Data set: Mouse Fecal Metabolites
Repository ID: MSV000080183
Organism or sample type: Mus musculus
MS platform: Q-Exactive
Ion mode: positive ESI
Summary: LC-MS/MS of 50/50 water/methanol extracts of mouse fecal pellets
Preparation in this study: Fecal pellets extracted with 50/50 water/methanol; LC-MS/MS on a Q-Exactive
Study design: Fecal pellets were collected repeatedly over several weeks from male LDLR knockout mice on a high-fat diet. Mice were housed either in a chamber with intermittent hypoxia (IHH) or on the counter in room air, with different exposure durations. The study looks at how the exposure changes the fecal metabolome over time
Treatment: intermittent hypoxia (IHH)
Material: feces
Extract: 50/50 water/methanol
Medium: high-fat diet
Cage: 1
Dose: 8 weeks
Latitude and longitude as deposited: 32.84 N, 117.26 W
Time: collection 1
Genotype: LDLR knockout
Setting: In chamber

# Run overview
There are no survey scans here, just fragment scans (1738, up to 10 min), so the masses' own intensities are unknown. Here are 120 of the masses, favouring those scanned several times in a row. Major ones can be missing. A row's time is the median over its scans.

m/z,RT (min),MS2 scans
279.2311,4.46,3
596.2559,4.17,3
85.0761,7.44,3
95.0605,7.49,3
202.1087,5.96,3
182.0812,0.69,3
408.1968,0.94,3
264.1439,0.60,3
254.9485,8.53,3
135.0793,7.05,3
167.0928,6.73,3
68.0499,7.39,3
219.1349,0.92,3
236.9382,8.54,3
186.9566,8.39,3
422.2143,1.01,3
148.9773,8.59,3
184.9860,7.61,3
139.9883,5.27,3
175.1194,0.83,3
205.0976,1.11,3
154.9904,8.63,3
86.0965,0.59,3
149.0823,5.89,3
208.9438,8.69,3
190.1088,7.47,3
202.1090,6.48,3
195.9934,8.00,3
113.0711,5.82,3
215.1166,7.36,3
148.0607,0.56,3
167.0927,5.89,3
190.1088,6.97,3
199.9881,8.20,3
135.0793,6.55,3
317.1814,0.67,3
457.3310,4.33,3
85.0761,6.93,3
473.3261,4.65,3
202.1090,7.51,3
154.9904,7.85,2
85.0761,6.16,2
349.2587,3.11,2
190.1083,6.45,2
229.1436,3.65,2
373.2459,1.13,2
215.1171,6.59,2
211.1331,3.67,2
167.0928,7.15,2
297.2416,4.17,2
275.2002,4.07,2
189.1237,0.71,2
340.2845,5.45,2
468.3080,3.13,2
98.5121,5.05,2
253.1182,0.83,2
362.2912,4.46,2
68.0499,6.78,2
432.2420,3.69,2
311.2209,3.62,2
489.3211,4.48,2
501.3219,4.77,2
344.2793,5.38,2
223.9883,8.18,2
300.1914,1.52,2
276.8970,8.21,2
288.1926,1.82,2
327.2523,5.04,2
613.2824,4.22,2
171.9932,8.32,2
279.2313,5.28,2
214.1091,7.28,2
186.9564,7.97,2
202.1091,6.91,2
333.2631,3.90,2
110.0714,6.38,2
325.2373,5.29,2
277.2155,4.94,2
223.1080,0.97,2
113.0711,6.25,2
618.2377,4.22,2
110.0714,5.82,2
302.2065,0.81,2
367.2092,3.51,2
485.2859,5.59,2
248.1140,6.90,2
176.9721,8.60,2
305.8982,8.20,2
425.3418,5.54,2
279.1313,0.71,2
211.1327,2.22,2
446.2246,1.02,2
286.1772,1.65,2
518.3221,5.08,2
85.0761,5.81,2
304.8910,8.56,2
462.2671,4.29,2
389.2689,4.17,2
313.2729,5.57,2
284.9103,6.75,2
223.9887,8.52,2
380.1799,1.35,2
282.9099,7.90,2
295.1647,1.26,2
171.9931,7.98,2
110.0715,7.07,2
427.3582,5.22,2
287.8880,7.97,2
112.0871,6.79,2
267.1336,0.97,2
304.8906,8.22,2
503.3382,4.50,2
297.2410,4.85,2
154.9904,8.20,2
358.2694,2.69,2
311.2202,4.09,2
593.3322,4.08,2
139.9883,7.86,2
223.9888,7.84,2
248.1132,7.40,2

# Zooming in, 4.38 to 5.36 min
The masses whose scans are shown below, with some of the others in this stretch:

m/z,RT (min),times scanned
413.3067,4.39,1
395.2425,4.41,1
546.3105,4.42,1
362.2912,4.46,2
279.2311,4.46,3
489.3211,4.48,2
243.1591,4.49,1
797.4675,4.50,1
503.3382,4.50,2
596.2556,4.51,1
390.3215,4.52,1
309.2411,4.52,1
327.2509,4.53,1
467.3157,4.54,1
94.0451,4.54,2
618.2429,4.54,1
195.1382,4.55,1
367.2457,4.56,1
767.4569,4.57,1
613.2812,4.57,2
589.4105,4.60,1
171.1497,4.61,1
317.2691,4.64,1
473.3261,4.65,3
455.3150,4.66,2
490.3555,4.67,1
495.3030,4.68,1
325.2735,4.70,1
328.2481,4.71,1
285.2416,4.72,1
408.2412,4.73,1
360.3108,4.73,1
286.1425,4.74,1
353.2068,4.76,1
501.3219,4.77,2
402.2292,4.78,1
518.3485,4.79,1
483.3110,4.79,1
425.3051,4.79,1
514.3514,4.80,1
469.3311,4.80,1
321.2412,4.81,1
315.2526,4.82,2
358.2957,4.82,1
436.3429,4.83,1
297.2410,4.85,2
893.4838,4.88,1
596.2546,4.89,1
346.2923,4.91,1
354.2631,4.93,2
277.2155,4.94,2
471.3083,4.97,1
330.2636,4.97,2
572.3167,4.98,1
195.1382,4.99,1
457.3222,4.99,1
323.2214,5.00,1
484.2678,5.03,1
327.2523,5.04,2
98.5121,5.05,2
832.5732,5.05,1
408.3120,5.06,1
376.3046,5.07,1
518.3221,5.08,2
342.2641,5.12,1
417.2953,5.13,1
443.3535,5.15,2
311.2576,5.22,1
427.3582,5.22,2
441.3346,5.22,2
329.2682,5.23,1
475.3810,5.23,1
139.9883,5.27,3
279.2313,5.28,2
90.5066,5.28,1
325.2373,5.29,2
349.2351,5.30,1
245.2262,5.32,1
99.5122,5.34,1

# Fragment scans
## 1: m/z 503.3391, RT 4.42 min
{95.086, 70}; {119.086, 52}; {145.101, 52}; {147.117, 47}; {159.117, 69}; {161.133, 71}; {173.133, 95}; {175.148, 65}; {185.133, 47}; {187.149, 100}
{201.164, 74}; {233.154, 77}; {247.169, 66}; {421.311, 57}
C30H46O6, [M+H]+: ilexgeninA or an isomer (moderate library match). CC1CCC2(C(=O)O)CCC3(C)C(=CCC4C5(C)CCC(O)C(C)(C(=O)O)C5CCC43C)C2C1(C)O. Class: Prenol lipids.
Fragment ions:
- 95.086 C7H11+
- 119.086 C9H11+
- 145.101 C11H13+
- 147.117 C11H15+
- 159.117 C12H15+
- 161.133 C12H17+
- 173.133 C13H17+
- 175.148 C13H19+
- 185.133 C14H17+
- 187.149 C14H19+
- 201.164 C15H21+
- 247.169 C16H23O2+
- 421.311 C29H41O2+

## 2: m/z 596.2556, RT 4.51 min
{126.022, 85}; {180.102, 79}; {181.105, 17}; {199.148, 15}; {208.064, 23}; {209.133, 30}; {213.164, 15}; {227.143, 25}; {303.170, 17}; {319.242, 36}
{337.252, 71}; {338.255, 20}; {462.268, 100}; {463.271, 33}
[M+H]+ of C26H45NO10S2; a weak lead is 3-Sulfocholyltaurine, CC(CCC(=O)NCCS(=O)(=O)O)C1CCC2C3C(O)CC4CC(OS(=O)(=O)O)CCC4(C)C3CC(O)C12C or something close to it. Class: Steroids and steroid derivatives.
Fragment ions:
- 126.022 C2H8NO3S+
- 180.102 C10H14NO2+
- 199.148 C15H19+
- 208.064 C7H14NO4S+
- 209.133 C16H17+
- 213.164 C16H21+
- 227.143 C16H19O+
- 319.242 C24H31+
- 337.252 C24H33O+
Possible structures for C26H45NO10S2 [M+H]+ (probability):
- 3-Sulfocholyltaurine, CC(CCC(=O)NCCS(=O)(=O)O)C1CCC2C3C(O)CC4CC(OS(=O)(=O)O)CCC4(C)C3CC(O)C12C (0.17)
- CC(CCC(=O)NCCS(=O)(=O)O)C1CCC2C3C(OS(=O)(=O)O)CC4CC(O)CCC4(C)C3CC(O)C12C (0.09)
- CC(CCC(=O)NCCS(=O)(=O)O)C1CCC2C3C(OS(=O)(=O)O)C(O)C4CC(O)CCC4(C)C3CCC12C (0.05)
- not listed (0.69)

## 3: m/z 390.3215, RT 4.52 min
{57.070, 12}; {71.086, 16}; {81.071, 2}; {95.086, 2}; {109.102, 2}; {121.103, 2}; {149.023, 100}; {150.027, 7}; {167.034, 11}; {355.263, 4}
Composition C21H44NO5+; not identified further. A better scan would help confirm this.

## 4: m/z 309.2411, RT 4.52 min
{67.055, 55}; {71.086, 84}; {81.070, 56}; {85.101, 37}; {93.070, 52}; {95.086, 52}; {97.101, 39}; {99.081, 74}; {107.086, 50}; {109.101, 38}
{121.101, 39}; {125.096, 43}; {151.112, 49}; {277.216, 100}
Probably FA 18:3;O methyl ester, C19H32O3, as [M+H]+.
Fragment ions:
- 67.055 C5H7+
- 71.086 C5H11+
- 81.070 C6H9+
- 85.101 C6H13+
- 93.070 C7H9+
- 95.086 C7H11+
- 97.101 C7H13+
- 99.081 C6H11O+
- 107.086 C8H11+
- 109.101 C8H13+
- 121.101 C9H13+
- 125.096 C8H13O+
- 151.112 C10H15O+
- 277.216 C18H29O2+

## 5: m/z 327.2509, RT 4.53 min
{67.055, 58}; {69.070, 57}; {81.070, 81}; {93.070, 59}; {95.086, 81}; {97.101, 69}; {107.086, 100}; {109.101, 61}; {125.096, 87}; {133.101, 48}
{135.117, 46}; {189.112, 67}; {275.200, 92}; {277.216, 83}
Ion C19H35O4+, likely [M+H]+ of C19H34O4; structure open.
Fragment ions:
- 67.055 C5H7+
- 69.070 C5H9+
- 81.070 C6H9+
- 93.070 C7H9+
- 95.086 C7H11+
- 97.101 C7H13+
- 107.086 C8H11+
- 109.101 C8H13+
- 125.096 C8H13O+
- 133.101 C10H13+
- 135.117 C10H15+
- 189.112 C9H17O4+
- 275.200 C18H27O2+
- 277.216 C18H29O2+

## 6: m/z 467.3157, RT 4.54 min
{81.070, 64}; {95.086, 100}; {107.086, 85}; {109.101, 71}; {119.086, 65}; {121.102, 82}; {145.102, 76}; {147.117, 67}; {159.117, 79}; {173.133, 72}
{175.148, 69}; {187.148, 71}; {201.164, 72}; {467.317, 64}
Comes out with scan 1, and together they fit one molecule, C30H46O6, as [M+H]+ there and [M+H-2H2O]+ here. That would make the ion C30H43O4+.
Fragment ions:
- 81.070 C6H9+
- 95.086 C7H11+
- 107.086 C8H11+
- 109.101 C8H13+
- 119.086 C9H11+
- 121.102 C9H13+
- 145.102 C11H13+
- 147.117 C11H15+
- 159.117 C12H15+
- 173.133 C13H17+
- 175.148 C13H19+
- 187.148 C14H19+
- 201.164 C15H21+
- 467.317 C30H43O4+ (precursor)

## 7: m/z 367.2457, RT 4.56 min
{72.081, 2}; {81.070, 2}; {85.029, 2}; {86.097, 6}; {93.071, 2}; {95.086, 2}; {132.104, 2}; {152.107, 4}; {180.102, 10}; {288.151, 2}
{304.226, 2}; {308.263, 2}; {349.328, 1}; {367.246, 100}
Small ions: 95.086 C7H11+, 93.071 C7H9+, 86.097 C5H12N+, 85.029 C4H5O2+, 81.070 C6H9+, 72.081 C4H10N+. Often a marker: 86.097 (leucine or isoleucine immonium); isomers are possible.

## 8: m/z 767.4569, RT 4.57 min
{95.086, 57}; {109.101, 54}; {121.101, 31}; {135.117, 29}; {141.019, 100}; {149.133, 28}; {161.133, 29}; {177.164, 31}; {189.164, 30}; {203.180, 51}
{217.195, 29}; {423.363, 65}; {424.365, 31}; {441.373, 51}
Small ions: 161.133 C12H17+, 149.133 C11H17+, 135.117 C10H15+, 121.101 C9H13+, 109.101 C8H13+, 95.086 C7H11+.

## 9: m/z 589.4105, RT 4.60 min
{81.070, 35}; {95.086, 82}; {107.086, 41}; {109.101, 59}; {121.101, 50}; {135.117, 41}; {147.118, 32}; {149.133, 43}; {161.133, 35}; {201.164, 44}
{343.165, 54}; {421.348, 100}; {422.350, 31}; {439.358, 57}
Composition C35H57O7+; not identified further. Class: Prenol lipids.
Fragment ions:
- 81.070 C6H9+
- 95.086 C7H11+
- 107.086 C8H11+
- 109.101 C8H13+
- 121.101 C9H13+
- 135.117 C10H15+
- 147.118 C11H15+
- 149.133 C11H17+
- 161.133 C12H17+
- 201.164 C15H21+
- 421.348 C30H45O+
- 439.358 C30H47O2+

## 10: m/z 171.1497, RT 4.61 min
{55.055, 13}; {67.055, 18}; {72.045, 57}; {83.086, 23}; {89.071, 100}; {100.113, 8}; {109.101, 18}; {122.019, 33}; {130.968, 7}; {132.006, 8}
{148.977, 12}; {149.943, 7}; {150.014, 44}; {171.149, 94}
[M+H]+ of C9H18N2O; best candidate, uncertain: 3-Cyclohexyl-1,1-dimethylurea, CN(C)C(=O)NC1CCCCC1.
Fragment ions:
- 55.055 C4H7+
- 67.055 C5H7+
- 72.045 C3H6NO+
- 83.086 C6H11+
- 89.071 C3H9N2O+
- 100.113 C6H14N+
- 109.101 C8H13+
- 171.149 C9H19N2O+ (precursor)
Possible structures for C9H18N2O [M+H]+ (probability):
- 3-Cyclohexyl-1,1-dimethylurea, CN(C)C(=O)NC1CCCCC1 (0.62)
- not listed (0.38)

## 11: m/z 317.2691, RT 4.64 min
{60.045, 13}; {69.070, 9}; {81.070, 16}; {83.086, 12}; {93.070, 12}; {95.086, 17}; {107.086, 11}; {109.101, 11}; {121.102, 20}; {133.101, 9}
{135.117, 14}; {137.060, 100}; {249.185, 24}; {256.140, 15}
Ion C18H37O4+, likely [M+H]+ of C18H36O4; structure open.

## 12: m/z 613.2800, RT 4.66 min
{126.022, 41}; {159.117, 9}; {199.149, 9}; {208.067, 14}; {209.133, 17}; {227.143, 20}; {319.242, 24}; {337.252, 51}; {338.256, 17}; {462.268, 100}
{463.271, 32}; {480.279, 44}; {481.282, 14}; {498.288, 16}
Elutes with scan 2, and the two masses fit one molecule, C26H45NO10S2, as [M+H]+ there and [M+NH4]+ here. [M+NH4]+ of C26H45NO10S2; a weak lead is 3-Sulfocholyltaurine, CC(CCC(=O)NCCS(=O)(=O)O)C1CCC2C3C(O)CC4CC(OS(=O)(=O)O)CCC4(C)C3CC(O)C12C or something close to it. Class: Steroids and steroid derivatives.
Fragment ions:
- 126.022 C2H8NO3S+
- 159.117 C12H15+
- 199.149 C15H19+
- 227.143 C16H19O+
- 498.288 C23H48NO6S2+
Possible structures for C26H45NO10S2 [M+NH4]+ (probability):
- 3-Sulfocholyltaurine, CC(CCC(=O)NCCS(=O)(=O)O)C1CCC2C3C(O)CC4CC(OS(=O)(=O)O)CCC4(C)C3CC(O)C12C (0.28)
- CC(CCC(=O)NCCS(=O)(=O)O)C1CCC2C3C(OS(=O)(=O)O)CC4CC(O)CCC4(C)C3CC(O)C12C (0.14)
- CC(CCC(=O)NCCS(=O)(=O)O)C1CCC2C3C(O)CC4CC(O)CCC4(C)C3CC(OS(=O)(=O)O)C12C (in silico) (0.03)
- not listed (0.55)

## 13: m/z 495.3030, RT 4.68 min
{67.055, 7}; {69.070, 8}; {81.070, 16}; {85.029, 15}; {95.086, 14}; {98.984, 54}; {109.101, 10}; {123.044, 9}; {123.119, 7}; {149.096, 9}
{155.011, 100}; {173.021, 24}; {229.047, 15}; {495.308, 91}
Ion C24H48O8P+, likely [M+H]+ of C24H47O8P; structure open. Class: Glycerophospholipids.
Fragment ions:
- 67.055 C5H7+
- 69.070 C5H9+
- 81.070 C6H9+
- 85.029 C4H5O2+
- 95.086 C7H11+
- 98.984 H4O4P+
- 109.101 C8H13+
- 123.044 C7H7O2+
- 149.096 C10H13O+
- 155.011 C3H8O5P+
- 173.021 C3H10O6P+
- 229.047 C6H14O7P+
- 495.308 C24H48O8P+ (precursor)

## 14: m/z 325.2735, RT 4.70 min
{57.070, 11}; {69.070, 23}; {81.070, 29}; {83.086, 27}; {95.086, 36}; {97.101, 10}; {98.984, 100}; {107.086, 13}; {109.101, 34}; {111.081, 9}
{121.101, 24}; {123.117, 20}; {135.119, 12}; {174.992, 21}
Composition C20H37O3+; not identified further.
Fragment ions:
- 57.070 C4H9+
- 69.070 C5H9+
- 81.070 C6H9+
- 83.086 C6H11+
- 95.086 C7H11+
- 97.101 C7H13+
- 107.086 C8H11+
- 109.101 C8H13+
- 111.081 C7H11O+
- 121.101 C9H13+
- 123.117 C9H15+

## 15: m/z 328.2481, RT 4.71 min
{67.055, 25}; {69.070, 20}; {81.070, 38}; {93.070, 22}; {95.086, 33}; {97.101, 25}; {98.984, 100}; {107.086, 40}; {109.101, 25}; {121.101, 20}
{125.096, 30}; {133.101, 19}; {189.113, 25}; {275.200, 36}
Ion C18H34NO4+, likely [M+NH4]+ of C18H30O4; structure open.
Fragment ions:
- 67.055 C5H7+
- 69.070 C5H9+
- 81.070 C6H9+
- 93.070 C7H9+
- 95.086 C7H11+
- 97.101 C7H13+
- 107.086 C8H11+
- 109.101 C8H13+
- 121.101 C9H13+
- 125.096 C8H13O+
- 133.101 C10H13+
- 189.113 C9H17O4+
- 275.200 C18H27O2+

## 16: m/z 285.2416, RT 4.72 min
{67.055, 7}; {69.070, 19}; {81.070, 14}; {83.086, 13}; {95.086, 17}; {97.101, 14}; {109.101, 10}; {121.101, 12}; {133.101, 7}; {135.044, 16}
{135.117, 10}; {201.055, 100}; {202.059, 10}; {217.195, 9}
Composition C17H33O3+; not identified further.

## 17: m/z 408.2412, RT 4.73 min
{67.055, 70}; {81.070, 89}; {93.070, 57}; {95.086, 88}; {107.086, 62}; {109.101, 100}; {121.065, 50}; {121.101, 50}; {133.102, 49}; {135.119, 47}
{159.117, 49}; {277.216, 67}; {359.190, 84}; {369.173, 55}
Tentative composition C19H38NO6S+.
Fragment ions:
- 67.055 C5H7+
- 81.070 C6H9+
- 93.070 C7H9+
- 95.086 C7H11+
- 107.086 C8H11+
- 109.101 C8H13+
- 121.065 C8H9O+
- 121.101 C9H13+
- 133.102 C10H13+
- 159.117 C12H15+
- 277.216 C18H29O2+
- 359.190 C18H31O5S+

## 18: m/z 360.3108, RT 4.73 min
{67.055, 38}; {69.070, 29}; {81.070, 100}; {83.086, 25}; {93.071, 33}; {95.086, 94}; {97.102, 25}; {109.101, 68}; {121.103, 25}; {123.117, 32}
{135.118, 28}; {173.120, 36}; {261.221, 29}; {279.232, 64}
Ion C20H42NO4+, likely [M+NH4]+ of C20H38O4; structure open.
Fragment ions:
- 67.055 C5H7+
- 69.070 C5H9+
- 81.070 C6H9+
- 83.086 C6H11+
- 93.071 C7H9+
- 95.086 C7H11+
- 97.102 C7H13+
- 109.101 C8H13+
- 121.103 C9H13+
- 123.117 C9H15+
- 135.118 C10H15+
- 261.221 C18H29O+
- 279.232 C18H31O2+

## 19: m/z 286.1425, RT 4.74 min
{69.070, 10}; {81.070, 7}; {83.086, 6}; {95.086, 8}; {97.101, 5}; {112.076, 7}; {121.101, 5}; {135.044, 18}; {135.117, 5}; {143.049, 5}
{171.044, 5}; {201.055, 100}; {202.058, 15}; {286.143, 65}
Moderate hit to Piperine, O=C(C=CC=Cc1ccc2c(c1)OCO2)N1CCCCC1; C17H19NO3 as [M+H]+. The formula is firmer than the structure. Class: Alkaloids and derivatives.
Fragment ions:
- 69.070 C5H9+
- 112.076 C6H10NO+
- 135.044 C8H7O2+
- 143.049 C10H7O+
- 171.044 C11H7O2+
- 201.055 C12H9O3+
- 286.143 C17H20NO3+ (precursor)

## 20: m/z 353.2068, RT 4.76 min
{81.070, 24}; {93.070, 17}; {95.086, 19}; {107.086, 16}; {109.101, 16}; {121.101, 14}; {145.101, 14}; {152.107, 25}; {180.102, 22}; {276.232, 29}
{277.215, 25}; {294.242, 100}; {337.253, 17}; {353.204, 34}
Tentative composition C18H34KO4+. This ion alone may not settle the call.
Fragment ions:
- 81.070 C6H9+
- 93.070 C7H9+
- 95.086 C7H11+
- 107.086 C8H11+
- 109.101 C8H13+
- 121.101 C9H13+
- 145.101 C11H13+
- 277.215 C18H29O2+

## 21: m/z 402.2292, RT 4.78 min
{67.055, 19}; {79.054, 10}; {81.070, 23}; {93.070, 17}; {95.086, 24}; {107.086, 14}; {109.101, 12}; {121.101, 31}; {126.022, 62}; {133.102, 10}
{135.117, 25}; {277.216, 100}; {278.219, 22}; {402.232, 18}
A weak lead: FA 18:3;O amide of taurine, C20H35NO5S, [M+H]+.
Fragment ions:
- 67.055 C5H7+
- 79.054 C6H7+
- 81.070 C6H9+
- 93.070 C7H9+
- 95.086 C7H11+
- 107.086 C8H11+
- 109.101 C8H13+
- 121.101 C9H13+
- 126.022 C2H8NO3S+
- 133.102 C10H13+
- 135.117 C10H15+
- 277.216 C18H29O2+
- 402.232 C20H36NO5S+ (precursor)

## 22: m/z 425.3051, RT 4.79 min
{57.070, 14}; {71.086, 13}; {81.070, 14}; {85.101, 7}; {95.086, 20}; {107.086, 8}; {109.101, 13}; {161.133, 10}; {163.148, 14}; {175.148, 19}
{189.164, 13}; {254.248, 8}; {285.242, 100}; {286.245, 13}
Tentative composition C28H41O3+. May be an in-source fragment.
Fragment ions:
- 57.070 C4H9+
- 71.086 C5H11+
- 81.070 C6H9+
- 85.101 C6H13+
- 95.086 C7H11+
- 107.086 C8H11+
- 109.101 C8H13+
- 161.133 C12H17+
- 163.148 C12H19+
- 175.148 C13H19+
- 189.164 C14H21+
- 285.242 C17H33O3+

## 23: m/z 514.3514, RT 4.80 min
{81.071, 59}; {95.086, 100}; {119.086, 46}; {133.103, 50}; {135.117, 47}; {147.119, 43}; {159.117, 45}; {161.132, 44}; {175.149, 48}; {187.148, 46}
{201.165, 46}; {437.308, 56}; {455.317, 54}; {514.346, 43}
Tentative composition C31H48NO5+. This ion alone may not settle the call.
Fragment ions:
- 81.071 C6H9+
- 95.086 C7H11+
- 119.086 C9H11+
- 135.117 C10H15+
- 159.117 C12H15+
- 161.132 C12H17+
- 175.149 C13H19+
- 187.148 C14H19+
- 201.165 C15H21+
- 437.308 C29H41O3+
- 455.317 C29H43O4+

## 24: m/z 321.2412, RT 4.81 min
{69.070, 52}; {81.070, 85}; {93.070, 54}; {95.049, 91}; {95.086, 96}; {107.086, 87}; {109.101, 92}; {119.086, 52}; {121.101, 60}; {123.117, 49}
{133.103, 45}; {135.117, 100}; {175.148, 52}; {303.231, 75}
Ion C20H33O3+, likely [M+H]+ of C20H32O3; structure open.
Fragment ions:
- 69.070 C5H9+
- 81.070 C6H9+
- 93.070 C7H9+
- 95.049 C6H7O+
- 95.086 C7H11+
- 107.086 C8H11+
- 109.101 C8H13+
- 119.086 C9H11+
- 121.101 C9H13+
- 123.117 C9H15+
- 135.117 C10H15+
- 175.148 C13H19+
- 303.231 C20H31O2+

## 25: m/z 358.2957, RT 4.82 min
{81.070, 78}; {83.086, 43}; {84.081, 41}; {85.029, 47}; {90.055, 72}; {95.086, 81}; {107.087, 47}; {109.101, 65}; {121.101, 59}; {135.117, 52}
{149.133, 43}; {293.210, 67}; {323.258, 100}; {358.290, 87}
Tentative formulas, best first: C20H40NO4+, score 0.60. If C20H40NO4+: peaks explained: 323.258 C20H35O3+, 149.133 C11H17+, 135.117 C10H15+, 121.101 C9H13+, 109.101 C8H13+, 107.087 C8H11+, 95.086 C7H11+, 90.055 C3H8NO2+, 85.029 C4H5O2+, 84.081 C5H10N+, 83.086 C6H11+, 81.070 C6H9+. Precursor loses H2O + NH3 to 323.258.

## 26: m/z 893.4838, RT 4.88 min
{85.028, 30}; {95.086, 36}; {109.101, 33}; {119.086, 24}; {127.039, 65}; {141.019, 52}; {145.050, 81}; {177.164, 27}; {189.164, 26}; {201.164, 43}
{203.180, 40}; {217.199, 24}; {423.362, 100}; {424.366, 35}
Tentative composition C47H73O16+.
Fragment ions:
- 85.028 C4H5O2+
- 95.086 C7H11+
- 109.101 C8H13+
- 119.086 C9H11+
- 127.039 C6H7O3+
- 141.019 C6H5O4+
- 145.050 C6H9O4+
- 177.164 C13H21+
- 189.164 C14H21+
- 201.164 C15H21+
- 203.180 C15H23+
- 423.362 C30H47O+

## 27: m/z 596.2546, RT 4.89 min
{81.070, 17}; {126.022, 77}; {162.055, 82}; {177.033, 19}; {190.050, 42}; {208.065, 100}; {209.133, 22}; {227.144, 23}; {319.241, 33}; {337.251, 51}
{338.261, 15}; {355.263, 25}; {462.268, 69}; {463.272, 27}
[M+H]+ of C26H45NO10S2; a weak lead is 3-Sulfocholyltaurine, CC(CCC(=O)NCCS(=O)(=O)O)C1CCC2C3C(O)CC4CC(OS(=O)(=O)O)CCC4(C)C3CC(O)C12C or something close to it. Class: Steroids and steroid derivatives. A better scan would help confirm this.
Fragment ions:
- 81.070 C6H9+
- 126.022 C2H8NO3S+
- 162.055 C9H8NO2+
- 190.050 C10H8NO3+
- 208.065 C7H14NO4S+
- 209.133 C16H17+
- 227.144 C16H19O+
- 319.241 C24H31+
- 337.251 C24H33O+
- 355.263 C24H35O2+
Possible structures for C26H45NO10S2 [M+H]+ (probability):
- 3-Sulfocholyltaurine, CC(CCC(=O)NCCS(=O)(=O)O)C1CCC2C3C(O)CC4CC(OS(=O)(=O)O)CCC4(C)C3CC(O)C12C (0.16)
- CC(CCC(=O)NCCS(=O)(=O)O)C1CCC2C3C(OS(=O)(=O)O)CC4CC(O)CCC4(C)C3CC(O)C12C (0.08)
- CC(CCC(=O)NCCS(=O)(=O)O)C1CCC2C3C(OS(=O)(=O)O)C(O)C4CC(O)CCC4(C)C3CCC12C (0.05)
- not listed (0.71)

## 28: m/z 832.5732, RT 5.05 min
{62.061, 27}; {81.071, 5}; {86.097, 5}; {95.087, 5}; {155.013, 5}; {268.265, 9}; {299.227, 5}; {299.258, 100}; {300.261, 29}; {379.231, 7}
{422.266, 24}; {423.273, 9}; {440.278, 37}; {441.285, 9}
Small ions: 86.097 C5H12N+, 81.071 C6H9+, 62.061 C2H8NO+.

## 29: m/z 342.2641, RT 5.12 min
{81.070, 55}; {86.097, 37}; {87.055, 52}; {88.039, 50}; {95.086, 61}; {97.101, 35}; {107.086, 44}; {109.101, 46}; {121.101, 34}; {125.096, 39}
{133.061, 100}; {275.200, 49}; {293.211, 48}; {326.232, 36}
Tentative composition C19H36NO4+.
Fragment ions:
- 81.070 C6H9+
- 95.086 C7H11+
- 97.101 C7H13+
- 107.086 C8H11+
- 109.101 C8H13+
- 121.101 C9H13+
- 125.096 C8H13O+
- 275.200 C18H27O2+
- 293.211 C18H29O3+
- 326.232 C18H32NO4+

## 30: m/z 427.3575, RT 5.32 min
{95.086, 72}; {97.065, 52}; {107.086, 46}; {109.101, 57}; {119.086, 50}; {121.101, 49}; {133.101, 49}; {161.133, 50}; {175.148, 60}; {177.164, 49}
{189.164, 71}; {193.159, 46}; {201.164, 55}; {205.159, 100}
Composition C29H47O2+; not identified further.
Fragment ions:
- 95.086 C7H11+
- 97.065 C6H9O+
- 107.086 C8H11+
- 109.101 C8H13+
- 119.086 C9H11+
- 121.101 C9H13+
- 133.101 C10H13+
- 161.133 C12H17+
- 175.148 C13H19+
- 177.164 C13H21+
- 189.164 C14H21+
- 193.159 C13H21O+
- 201.164 C15H21+
- 205.159 C14H21O+

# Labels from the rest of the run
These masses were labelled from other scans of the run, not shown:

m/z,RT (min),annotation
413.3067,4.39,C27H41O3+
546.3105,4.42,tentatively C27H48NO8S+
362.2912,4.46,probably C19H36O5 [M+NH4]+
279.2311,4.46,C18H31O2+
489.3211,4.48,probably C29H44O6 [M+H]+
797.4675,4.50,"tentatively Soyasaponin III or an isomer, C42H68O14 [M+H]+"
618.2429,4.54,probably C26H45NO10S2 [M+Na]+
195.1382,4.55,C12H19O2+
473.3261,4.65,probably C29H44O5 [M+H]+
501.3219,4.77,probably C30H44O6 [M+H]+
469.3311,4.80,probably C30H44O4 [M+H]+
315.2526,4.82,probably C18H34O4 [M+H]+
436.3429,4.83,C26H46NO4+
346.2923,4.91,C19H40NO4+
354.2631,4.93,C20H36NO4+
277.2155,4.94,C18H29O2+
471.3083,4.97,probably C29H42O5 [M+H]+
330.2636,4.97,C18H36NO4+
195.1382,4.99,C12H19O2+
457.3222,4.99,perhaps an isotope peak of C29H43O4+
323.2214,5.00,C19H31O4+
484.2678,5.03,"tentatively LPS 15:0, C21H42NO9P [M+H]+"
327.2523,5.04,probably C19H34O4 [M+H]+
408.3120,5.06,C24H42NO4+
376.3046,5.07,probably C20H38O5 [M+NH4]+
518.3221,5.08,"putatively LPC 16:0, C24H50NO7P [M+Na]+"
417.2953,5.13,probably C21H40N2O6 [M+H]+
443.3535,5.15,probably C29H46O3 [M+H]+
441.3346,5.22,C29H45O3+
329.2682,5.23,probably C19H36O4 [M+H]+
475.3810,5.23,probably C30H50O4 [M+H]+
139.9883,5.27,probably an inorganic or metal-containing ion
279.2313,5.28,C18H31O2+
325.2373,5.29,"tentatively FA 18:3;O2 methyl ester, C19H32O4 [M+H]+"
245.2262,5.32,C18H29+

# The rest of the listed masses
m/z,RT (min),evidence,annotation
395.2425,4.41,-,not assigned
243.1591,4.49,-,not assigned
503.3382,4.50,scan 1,"tentatively ilexgeninA or an isomer, C30H46O6 [M+H]+"
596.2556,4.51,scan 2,"tentatively 3-Sulfocholyltaurine or an isomer, C26H45NO10S2 [M+H]+"
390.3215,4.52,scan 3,probably C21H44NO5+
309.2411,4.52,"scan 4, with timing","likely FA 18:3;O methyl ester, C19H32O3 [M+H]+, though it may just be [M+H-H2O]+ of the molecule that gives 327.2509 (C19H34O4)"
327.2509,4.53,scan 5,probably C19H34O4 [M+H]+
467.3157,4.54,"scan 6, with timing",probably [M+H-2H2O]+ of the molecule that gives 503.3382 (tentatively ilexgeninA or an isomer)
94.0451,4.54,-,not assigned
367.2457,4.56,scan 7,not assigned
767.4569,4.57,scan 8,not assigned
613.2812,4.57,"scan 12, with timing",probably [M+NH4]+ of the molecule that gives 596.2556 (tentatively 3-Sulfocholyltaurine or an isomer)
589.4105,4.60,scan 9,C35H57O7+
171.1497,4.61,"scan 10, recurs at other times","tentatively 3-Cyclohexyl-1,1-dimethylurea, C9H18N2O [M+H]+ (perhaps background, or a peak's tail)"
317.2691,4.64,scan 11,probably C18H36O4 [M+H]+
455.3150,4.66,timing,probably [M+H-H2O]+ of the molecule that gives 473.3261 (C29H44O5)
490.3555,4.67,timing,probably [M+NH4]+ of the molecule that gives 473.3261 (C29H44O5)
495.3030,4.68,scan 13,probably C24H47O8P [M+H]+
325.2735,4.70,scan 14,C20H37O3+
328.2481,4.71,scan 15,probably C18H30O4 [M+NH4]+
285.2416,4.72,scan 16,probably C17H33O3+
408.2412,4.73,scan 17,tentatively C19H38NO6S+
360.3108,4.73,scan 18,probably C20H38O4 [M+NH4]+
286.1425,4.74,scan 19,"tentatively Piperine or an isomer, C17H19NO3 [M+H]+"
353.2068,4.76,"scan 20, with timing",probably [M+K]+ of the molecule that gives 315.2526 (C18H34O4)
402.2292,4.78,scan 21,"tentatively FA 18:3;O amide of taurine, C20H35NO5S [M+H]+"
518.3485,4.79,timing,probably [M+NH4]+ of the molecule that gives 501.3219 (C30H44O6)
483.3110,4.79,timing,probably [M+H-H2O]+ of the molecule that gives 501.3219 (C30H44O6)
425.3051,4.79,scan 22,tentatively C28H41O3+
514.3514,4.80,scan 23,tentatively C31H48NO5+
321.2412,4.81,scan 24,probably C20H32O3 [M+H]+
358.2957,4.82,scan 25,not assigned
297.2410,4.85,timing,probably [M+H-H2O]+ of the molecule that gives 315.2526 (C18H34O4)
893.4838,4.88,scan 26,tentatively C47H73O16+
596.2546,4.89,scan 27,"tentatively 3-Sulfocholyltaurine or an isomer, C26H45NO10S2 [M+H]+"
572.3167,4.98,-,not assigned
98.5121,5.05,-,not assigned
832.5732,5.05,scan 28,not assigned
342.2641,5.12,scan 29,tentatively C19H36NO4+
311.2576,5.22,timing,probably [M+H-H2O]+ of the molecule that gives 329.2682 (C19H36O4)
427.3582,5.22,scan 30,C29H47O2+
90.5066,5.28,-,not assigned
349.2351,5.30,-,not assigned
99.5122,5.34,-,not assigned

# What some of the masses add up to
- At 4.50 min, 2 masses probably come from one molecule, tentatively ilexgeninA or an isomer (C30H46O6): 503.3382 [M+H]+ and 467.3157 [M+H-2H2O]+.
- At 4.51 min, 2 masses probably come from one molecule, tentatively 3-Sulfocholyltaurine or an isomer (C26H45NO10S2): 596.2556 [M+H]+ and 613.2812 [M+NH4]+.
- At 4.65 min, 3 masses probably come from one molecule, C29H44O5: 473.3261 [M+H]+, 490.3555 [M+NH4]+ and 455.3150 [M+H-H2O]+.
- At 4.77 min, 3 masses probably come from one molecule, C30H44O6: 501.3219 [M+H]+, 518.3485 [M+NH4]+ and 483.3110 [M+H-H2O]+.
- At 4.82 min, 3 masses probably come from one molecule, C18H34O4: 315.2526 [M+H]+, 353.2068 [M+K]+ and 297.2410 [M+H-H2O]+.
- At 5.23 min, 2 masses probably come from one molecule, C19H36O4: 329.2682 [M+H]+ and 311.2576 [M+H-H2O]+.